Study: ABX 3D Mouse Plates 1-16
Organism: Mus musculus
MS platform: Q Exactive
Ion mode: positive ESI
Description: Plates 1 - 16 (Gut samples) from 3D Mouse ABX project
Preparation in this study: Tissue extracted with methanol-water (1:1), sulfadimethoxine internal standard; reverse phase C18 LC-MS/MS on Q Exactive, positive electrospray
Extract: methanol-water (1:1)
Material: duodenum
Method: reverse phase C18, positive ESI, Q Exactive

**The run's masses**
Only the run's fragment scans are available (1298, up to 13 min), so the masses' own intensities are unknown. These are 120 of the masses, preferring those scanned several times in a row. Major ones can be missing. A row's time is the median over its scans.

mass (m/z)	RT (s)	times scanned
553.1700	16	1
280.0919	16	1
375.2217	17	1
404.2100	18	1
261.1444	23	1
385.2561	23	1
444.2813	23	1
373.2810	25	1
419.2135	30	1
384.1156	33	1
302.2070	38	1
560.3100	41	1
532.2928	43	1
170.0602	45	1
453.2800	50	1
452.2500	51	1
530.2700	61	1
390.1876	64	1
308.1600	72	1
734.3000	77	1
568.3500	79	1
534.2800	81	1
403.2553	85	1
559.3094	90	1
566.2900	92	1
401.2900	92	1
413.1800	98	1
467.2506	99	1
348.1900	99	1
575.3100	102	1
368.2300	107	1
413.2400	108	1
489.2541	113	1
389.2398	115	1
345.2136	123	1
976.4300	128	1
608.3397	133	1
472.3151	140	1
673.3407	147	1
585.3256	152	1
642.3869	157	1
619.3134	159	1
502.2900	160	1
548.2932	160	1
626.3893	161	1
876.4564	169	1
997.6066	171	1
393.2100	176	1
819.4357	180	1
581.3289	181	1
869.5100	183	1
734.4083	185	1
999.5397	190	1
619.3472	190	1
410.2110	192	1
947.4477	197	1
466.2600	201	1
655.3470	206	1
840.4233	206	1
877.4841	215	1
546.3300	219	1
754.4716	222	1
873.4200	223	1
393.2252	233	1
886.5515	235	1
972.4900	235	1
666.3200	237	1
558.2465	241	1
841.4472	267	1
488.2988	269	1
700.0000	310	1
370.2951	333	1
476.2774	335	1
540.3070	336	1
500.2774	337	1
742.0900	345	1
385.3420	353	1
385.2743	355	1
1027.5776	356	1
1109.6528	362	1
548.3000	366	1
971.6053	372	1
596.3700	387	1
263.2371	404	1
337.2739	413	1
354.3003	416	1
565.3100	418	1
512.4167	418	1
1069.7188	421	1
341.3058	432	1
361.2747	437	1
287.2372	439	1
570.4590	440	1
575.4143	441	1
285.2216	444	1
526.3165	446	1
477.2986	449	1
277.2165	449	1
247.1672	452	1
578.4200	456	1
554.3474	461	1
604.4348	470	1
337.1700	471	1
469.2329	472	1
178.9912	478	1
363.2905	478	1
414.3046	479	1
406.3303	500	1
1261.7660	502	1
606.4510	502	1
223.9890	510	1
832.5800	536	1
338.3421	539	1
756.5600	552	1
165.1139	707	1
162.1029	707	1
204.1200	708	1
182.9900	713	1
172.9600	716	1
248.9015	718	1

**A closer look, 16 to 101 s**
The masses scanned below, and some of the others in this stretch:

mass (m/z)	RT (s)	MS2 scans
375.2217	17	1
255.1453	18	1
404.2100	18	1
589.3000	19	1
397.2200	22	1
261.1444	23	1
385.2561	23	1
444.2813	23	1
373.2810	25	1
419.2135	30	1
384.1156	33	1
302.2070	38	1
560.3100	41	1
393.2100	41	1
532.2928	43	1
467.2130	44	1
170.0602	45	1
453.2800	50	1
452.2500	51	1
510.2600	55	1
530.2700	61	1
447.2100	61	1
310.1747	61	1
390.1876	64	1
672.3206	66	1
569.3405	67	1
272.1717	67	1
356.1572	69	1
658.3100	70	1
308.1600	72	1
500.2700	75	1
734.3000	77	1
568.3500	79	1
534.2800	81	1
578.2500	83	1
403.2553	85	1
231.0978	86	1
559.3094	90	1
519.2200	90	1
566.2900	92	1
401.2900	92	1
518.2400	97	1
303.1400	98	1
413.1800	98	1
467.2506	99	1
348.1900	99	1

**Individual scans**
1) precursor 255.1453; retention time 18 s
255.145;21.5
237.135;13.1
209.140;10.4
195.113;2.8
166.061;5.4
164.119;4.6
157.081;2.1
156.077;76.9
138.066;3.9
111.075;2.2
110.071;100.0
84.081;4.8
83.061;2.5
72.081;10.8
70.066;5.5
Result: Losses from the precursor: H2O to 237.135, CH2O2 to 209.140. [M+H]+ of C11H18N4O3; probably valylhistidine, CC(C)C(N)C(=O)NC(Cc1cnc[nH]1)C(=O)O or a near isomer. Likely class: Carboxylic acids and derivatives.

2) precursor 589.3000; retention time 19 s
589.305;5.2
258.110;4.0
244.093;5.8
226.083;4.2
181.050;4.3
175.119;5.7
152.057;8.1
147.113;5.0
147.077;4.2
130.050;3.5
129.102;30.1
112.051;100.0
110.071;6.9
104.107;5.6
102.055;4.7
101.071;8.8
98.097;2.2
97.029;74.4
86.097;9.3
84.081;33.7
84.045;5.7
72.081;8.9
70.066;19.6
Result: Small ions: 112.051 C4H6N3O+, 97.029 C5H5O2+, 86.097 C5H12N+, 84.081 C5H10N+, 70.066 C4H8N+. Possible markers: 84.081 (lysine or pipecolate immonium), 70.066 (proline immonium).

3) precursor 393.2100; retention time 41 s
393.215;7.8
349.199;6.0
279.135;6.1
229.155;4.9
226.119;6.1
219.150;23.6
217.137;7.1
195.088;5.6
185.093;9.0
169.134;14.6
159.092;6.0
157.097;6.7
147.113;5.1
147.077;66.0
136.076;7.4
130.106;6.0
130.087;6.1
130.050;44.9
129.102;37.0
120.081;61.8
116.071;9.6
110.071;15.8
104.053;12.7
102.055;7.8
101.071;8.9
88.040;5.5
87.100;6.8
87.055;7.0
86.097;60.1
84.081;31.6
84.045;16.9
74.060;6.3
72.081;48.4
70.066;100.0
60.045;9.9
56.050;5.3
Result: Small ions: 147.077 C5H11N2O3+, 120.081 C8H10N+, 86.097 C5H12N+, 72.081 C4H10N+, 70.066 C4H8N+. Possible markers: 120.081 (phenylalanine immonium), 86.097 (leucine or isoleucine immonium), 70.066 (proline immonium). Formula candidates: C14H29N6O7+, score 0.47.

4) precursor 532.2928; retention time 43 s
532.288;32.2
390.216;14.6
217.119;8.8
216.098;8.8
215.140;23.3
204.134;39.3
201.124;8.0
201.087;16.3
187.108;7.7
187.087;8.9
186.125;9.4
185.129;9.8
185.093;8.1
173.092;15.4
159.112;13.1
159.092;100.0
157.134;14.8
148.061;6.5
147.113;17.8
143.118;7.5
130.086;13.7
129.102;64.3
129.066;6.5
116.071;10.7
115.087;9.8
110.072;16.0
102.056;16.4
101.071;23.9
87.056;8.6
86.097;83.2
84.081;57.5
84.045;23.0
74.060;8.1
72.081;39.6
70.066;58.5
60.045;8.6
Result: Small ions: 159.092 C10H11N2+, 86.097 C5H12N+, 84.081 C5H10N+, 72.081 C4H10N+, 70.066 C4H8N+. Possible markers: 159.092 (tryptophan immonium), 86.097 (leucine or isoleucine immonium), 84.081 (lysine or pipecolate immonium). Formula candidates: C30H38N5O4+, score 0.10.

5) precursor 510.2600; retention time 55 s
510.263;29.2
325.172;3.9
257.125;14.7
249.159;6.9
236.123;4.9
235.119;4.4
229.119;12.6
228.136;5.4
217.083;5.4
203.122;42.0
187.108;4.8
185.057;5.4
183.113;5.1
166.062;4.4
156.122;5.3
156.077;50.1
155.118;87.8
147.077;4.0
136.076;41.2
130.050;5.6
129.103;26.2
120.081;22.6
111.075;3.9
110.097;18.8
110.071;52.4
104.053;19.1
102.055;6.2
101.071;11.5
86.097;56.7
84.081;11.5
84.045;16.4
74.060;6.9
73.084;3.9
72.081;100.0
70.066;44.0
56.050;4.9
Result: Small ions: 156.077 C6H10N3O2+, 155.118 C8H15N2O+, 110.071 C5H8N3+, 86.097 C5H12N+, 72.081 C4H10N+. Possible markers: 110.071 (histidine immonium), 86.097 (leucine or isoleucine immonium).

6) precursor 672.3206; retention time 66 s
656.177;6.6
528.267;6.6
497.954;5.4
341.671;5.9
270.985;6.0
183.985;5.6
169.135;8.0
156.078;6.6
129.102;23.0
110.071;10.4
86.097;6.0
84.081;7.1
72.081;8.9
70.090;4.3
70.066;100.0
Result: Small ions: 110.071 C5H8N3+, 86.097 C5H12N+, 84.081 C5H10N+, 72.081 C4H10N+, 70.066 C4H8N+. Possible markers: 70.066 (proline immonium).

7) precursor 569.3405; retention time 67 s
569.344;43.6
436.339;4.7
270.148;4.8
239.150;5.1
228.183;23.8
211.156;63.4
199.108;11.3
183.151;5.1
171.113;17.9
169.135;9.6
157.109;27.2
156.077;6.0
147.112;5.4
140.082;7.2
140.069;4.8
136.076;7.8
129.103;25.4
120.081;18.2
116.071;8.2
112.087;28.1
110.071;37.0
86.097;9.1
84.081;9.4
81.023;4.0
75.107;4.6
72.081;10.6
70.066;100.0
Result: Ion C25H45N8O7+, likely [M+H]+ of C25H44N8O7; structure open.

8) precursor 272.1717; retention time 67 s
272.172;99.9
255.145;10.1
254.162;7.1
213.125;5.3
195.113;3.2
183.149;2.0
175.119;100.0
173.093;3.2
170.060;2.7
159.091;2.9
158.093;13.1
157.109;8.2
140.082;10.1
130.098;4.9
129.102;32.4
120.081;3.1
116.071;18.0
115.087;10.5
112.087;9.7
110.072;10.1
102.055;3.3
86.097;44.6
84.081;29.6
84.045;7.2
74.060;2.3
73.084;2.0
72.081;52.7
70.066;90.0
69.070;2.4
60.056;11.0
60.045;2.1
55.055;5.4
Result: Level 3: related to the [M+H]+ ion of isoleucylarginine, CCC(C)C(N)C(=O)NC(CCCN=C(N)N)C(=O)O, with -CH4 (-16.0313 Da). Likely C11H21N5O3, observed as [M+H]+. The link is tentative.

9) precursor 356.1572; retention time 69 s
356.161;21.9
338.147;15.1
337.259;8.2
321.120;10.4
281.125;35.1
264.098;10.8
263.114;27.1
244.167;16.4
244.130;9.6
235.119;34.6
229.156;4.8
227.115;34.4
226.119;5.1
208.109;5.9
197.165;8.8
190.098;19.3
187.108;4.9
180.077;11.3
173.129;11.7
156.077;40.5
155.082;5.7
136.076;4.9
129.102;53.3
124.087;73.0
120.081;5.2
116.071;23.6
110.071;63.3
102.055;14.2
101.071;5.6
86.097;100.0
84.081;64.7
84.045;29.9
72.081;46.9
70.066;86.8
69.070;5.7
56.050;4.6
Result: Ion C14H22N5O6+, likely [M+H]+ of C14H21N5O6; structure open.
Candidates for C14H21N5O6 [M+H]+, with the chance of each: Cn1cnc(CC(NC(=O)C(N)CCC(=O)O)C(=O)NCC(=O)O)c1 (in silico) (0.19) | other (0.81)

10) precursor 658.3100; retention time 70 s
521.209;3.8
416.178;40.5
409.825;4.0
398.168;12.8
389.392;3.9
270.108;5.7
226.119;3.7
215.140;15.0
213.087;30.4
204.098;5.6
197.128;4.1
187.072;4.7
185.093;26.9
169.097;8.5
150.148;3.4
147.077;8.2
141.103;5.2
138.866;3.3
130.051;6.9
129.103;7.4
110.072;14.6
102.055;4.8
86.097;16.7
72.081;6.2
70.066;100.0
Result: Small ions: 169.097 C8H13N2O2+, 147.077 C5H11N2O3+, 110.072 C5H8N3+, 86.097 C5H12N+, 70.066 C4H8N+. Possible markers: 86.097 (leucine or isoleucine immonium), 70.066 (proline immonium).

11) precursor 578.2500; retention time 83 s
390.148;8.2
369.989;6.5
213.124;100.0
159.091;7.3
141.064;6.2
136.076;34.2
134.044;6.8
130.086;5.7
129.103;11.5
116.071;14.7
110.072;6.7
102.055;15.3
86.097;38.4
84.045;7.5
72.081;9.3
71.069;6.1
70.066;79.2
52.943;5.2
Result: Ion formula probably C23H40N5O10S+. This spectrum alone may not be enough to confirm it.

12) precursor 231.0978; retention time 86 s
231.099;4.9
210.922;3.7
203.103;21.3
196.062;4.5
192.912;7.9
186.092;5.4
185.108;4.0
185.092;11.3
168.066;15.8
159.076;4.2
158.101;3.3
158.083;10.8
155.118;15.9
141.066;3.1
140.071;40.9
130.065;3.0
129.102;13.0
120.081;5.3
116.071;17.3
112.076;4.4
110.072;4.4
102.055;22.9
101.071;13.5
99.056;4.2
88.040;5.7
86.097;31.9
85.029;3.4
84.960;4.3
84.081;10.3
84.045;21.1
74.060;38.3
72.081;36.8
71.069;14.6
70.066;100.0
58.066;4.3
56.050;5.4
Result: The ion is C9H15N2O5+.

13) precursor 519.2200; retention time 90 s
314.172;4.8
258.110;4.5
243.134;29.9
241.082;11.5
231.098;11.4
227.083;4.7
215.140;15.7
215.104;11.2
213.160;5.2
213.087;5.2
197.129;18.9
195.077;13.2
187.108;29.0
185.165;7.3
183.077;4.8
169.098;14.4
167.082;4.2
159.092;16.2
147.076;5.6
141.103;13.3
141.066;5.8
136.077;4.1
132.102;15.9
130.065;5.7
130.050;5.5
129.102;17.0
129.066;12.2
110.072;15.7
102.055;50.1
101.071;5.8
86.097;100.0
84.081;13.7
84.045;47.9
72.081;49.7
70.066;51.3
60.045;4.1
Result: Small ions: 102.055 C4H8NO2+, 86.097 C5H12N+, 84.045 C4H6NO+, 72.081 C4H10N+, 70.066 C4H8N+. Possible markers: 86.097 (leucine or isoleucine immonium), 84.045 (glutamate or glutamine fragment), 70.066 (proline immonium). Formula candidates: C22H35N2O12+, score 0.29.

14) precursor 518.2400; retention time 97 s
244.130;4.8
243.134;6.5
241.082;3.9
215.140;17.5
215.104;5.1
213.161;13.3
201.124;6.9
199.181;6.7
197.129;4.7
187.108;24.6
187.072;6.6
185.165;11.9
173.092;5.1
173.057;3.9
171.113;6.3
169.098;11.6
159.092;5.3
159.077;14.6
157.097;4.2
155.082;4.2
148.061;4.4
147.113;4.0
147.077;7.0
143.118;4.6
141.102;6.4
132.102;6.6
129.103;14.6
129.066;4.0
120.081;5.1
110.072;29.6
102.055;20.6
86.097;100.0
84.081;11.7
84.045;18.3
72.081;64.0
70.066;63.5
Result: Small ions: 110.072 C5H8N3+, 102.055 C4H8NO2+, 86.097 C5H12N+, 72.081 C4H10N+, 70.066 C4H8N+. Possible markers: 110.072 (histidine immonium), 86.097 (leucine or isoleucine immonium), 70.066 (proline immonium). Formula candidates: C28H32N5O5+, score 0.10.

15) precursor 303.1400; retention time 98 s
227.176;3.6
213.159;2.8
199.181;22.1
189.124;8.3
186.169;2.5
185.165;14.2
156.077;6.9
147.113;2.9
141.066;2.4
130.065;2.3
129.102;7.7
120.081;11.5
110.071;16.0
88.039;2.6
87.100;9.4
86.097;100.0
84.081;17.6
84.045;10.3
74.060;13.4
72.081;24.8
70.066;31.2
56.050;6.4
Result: Small ions: 110.071 C5H8N3+, 86.097 C5H12N+, 84.081 C5H10N+, 72.081 C4H10N+, 70.066 C4H8N+. Possible markers: 110.071 (histidine immonium), 86.097 (leucine or isoleucine immonium), 84.081 (lysine or pipecolate immonium).

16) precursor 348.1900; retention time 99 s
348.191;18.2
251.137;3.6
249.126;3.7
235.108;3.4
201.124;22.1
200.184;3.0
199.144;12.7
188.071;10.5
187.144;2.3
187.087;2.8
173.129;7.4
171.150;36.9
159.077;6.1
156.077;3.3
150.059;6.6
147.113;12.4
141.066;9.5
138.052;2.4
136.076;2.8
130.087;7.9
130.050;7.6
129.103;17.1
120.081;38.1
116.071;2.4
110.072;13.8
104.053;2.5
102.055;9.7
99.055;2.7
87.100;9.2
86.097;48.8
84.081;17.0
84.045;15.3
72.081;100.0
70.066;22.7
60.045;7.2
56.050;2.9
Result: Ion C16H27N3NaO4+, likely [M+Na]+ of C16H27N3O4; structure open. This ion alone may not settle the call.

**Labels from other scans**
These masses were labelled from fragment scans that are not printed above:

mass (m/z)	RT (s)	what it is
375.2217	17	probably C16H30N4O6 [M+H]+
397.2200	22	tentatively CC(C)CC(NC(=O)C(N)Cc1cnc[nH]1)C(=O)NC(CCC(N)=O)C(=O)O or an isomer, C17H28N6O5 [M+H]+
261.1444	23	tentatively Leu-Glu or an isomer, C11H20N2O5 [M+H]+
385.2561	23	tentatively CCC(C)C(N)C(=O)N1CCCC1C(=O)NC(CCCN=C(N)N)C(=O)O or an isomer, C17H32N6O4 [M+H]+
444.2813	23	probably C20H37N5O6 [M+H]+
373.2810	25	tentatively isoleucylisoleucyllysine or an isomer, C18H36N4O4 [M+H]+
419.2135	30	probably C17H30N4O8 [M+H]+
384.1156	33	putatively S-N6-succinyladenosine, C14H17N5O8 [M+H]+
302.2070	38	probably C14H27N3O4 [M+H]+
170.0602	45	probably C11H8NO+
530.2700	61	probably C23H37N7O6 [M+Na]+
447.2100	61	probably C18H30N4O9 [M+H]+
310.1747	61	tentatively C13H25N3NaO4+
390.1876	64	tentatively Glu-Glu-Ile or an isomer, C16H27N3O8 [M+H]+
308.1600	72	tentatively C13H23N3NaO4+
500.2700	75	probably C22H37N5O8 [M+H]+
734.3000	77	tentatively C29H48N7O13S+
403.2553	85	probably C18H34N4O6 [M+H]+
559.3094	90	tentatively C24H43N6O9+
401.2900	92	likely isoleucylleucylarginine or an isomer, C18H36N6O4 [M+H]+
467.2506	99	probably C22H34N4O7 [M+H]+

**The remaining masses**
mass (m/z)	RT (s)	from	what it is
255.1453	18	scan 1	likely valylhistidine or an isomer, C11H18N4O3 [M+H]+
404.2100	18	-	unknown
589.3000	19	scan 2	unknown
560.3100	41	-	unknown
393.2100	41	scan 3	unknown
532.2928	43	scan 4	unknown
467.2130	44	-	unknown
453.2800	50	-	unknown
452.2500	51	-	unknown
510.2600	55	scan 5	unknown
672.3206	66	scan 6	unknown
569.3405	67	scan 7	probably C25H44N8O7 [M+H]+
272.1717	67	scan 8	probably C11H21N5O3 [M+H]+
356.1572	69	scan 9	probably C14H21N5O6 [M+H]+
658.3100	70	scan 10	unknown
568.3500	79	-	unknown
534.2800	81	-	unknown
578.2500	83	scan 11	tentatively C23H40N5O10S+
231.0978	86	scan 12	C9H15N2O5+
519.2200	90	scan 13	unknown
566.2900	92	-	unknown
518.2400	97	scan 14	unknown
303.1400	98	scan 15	unknown
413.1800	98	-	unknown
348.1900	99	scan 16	probably C16H27N3O4 [M+Na]+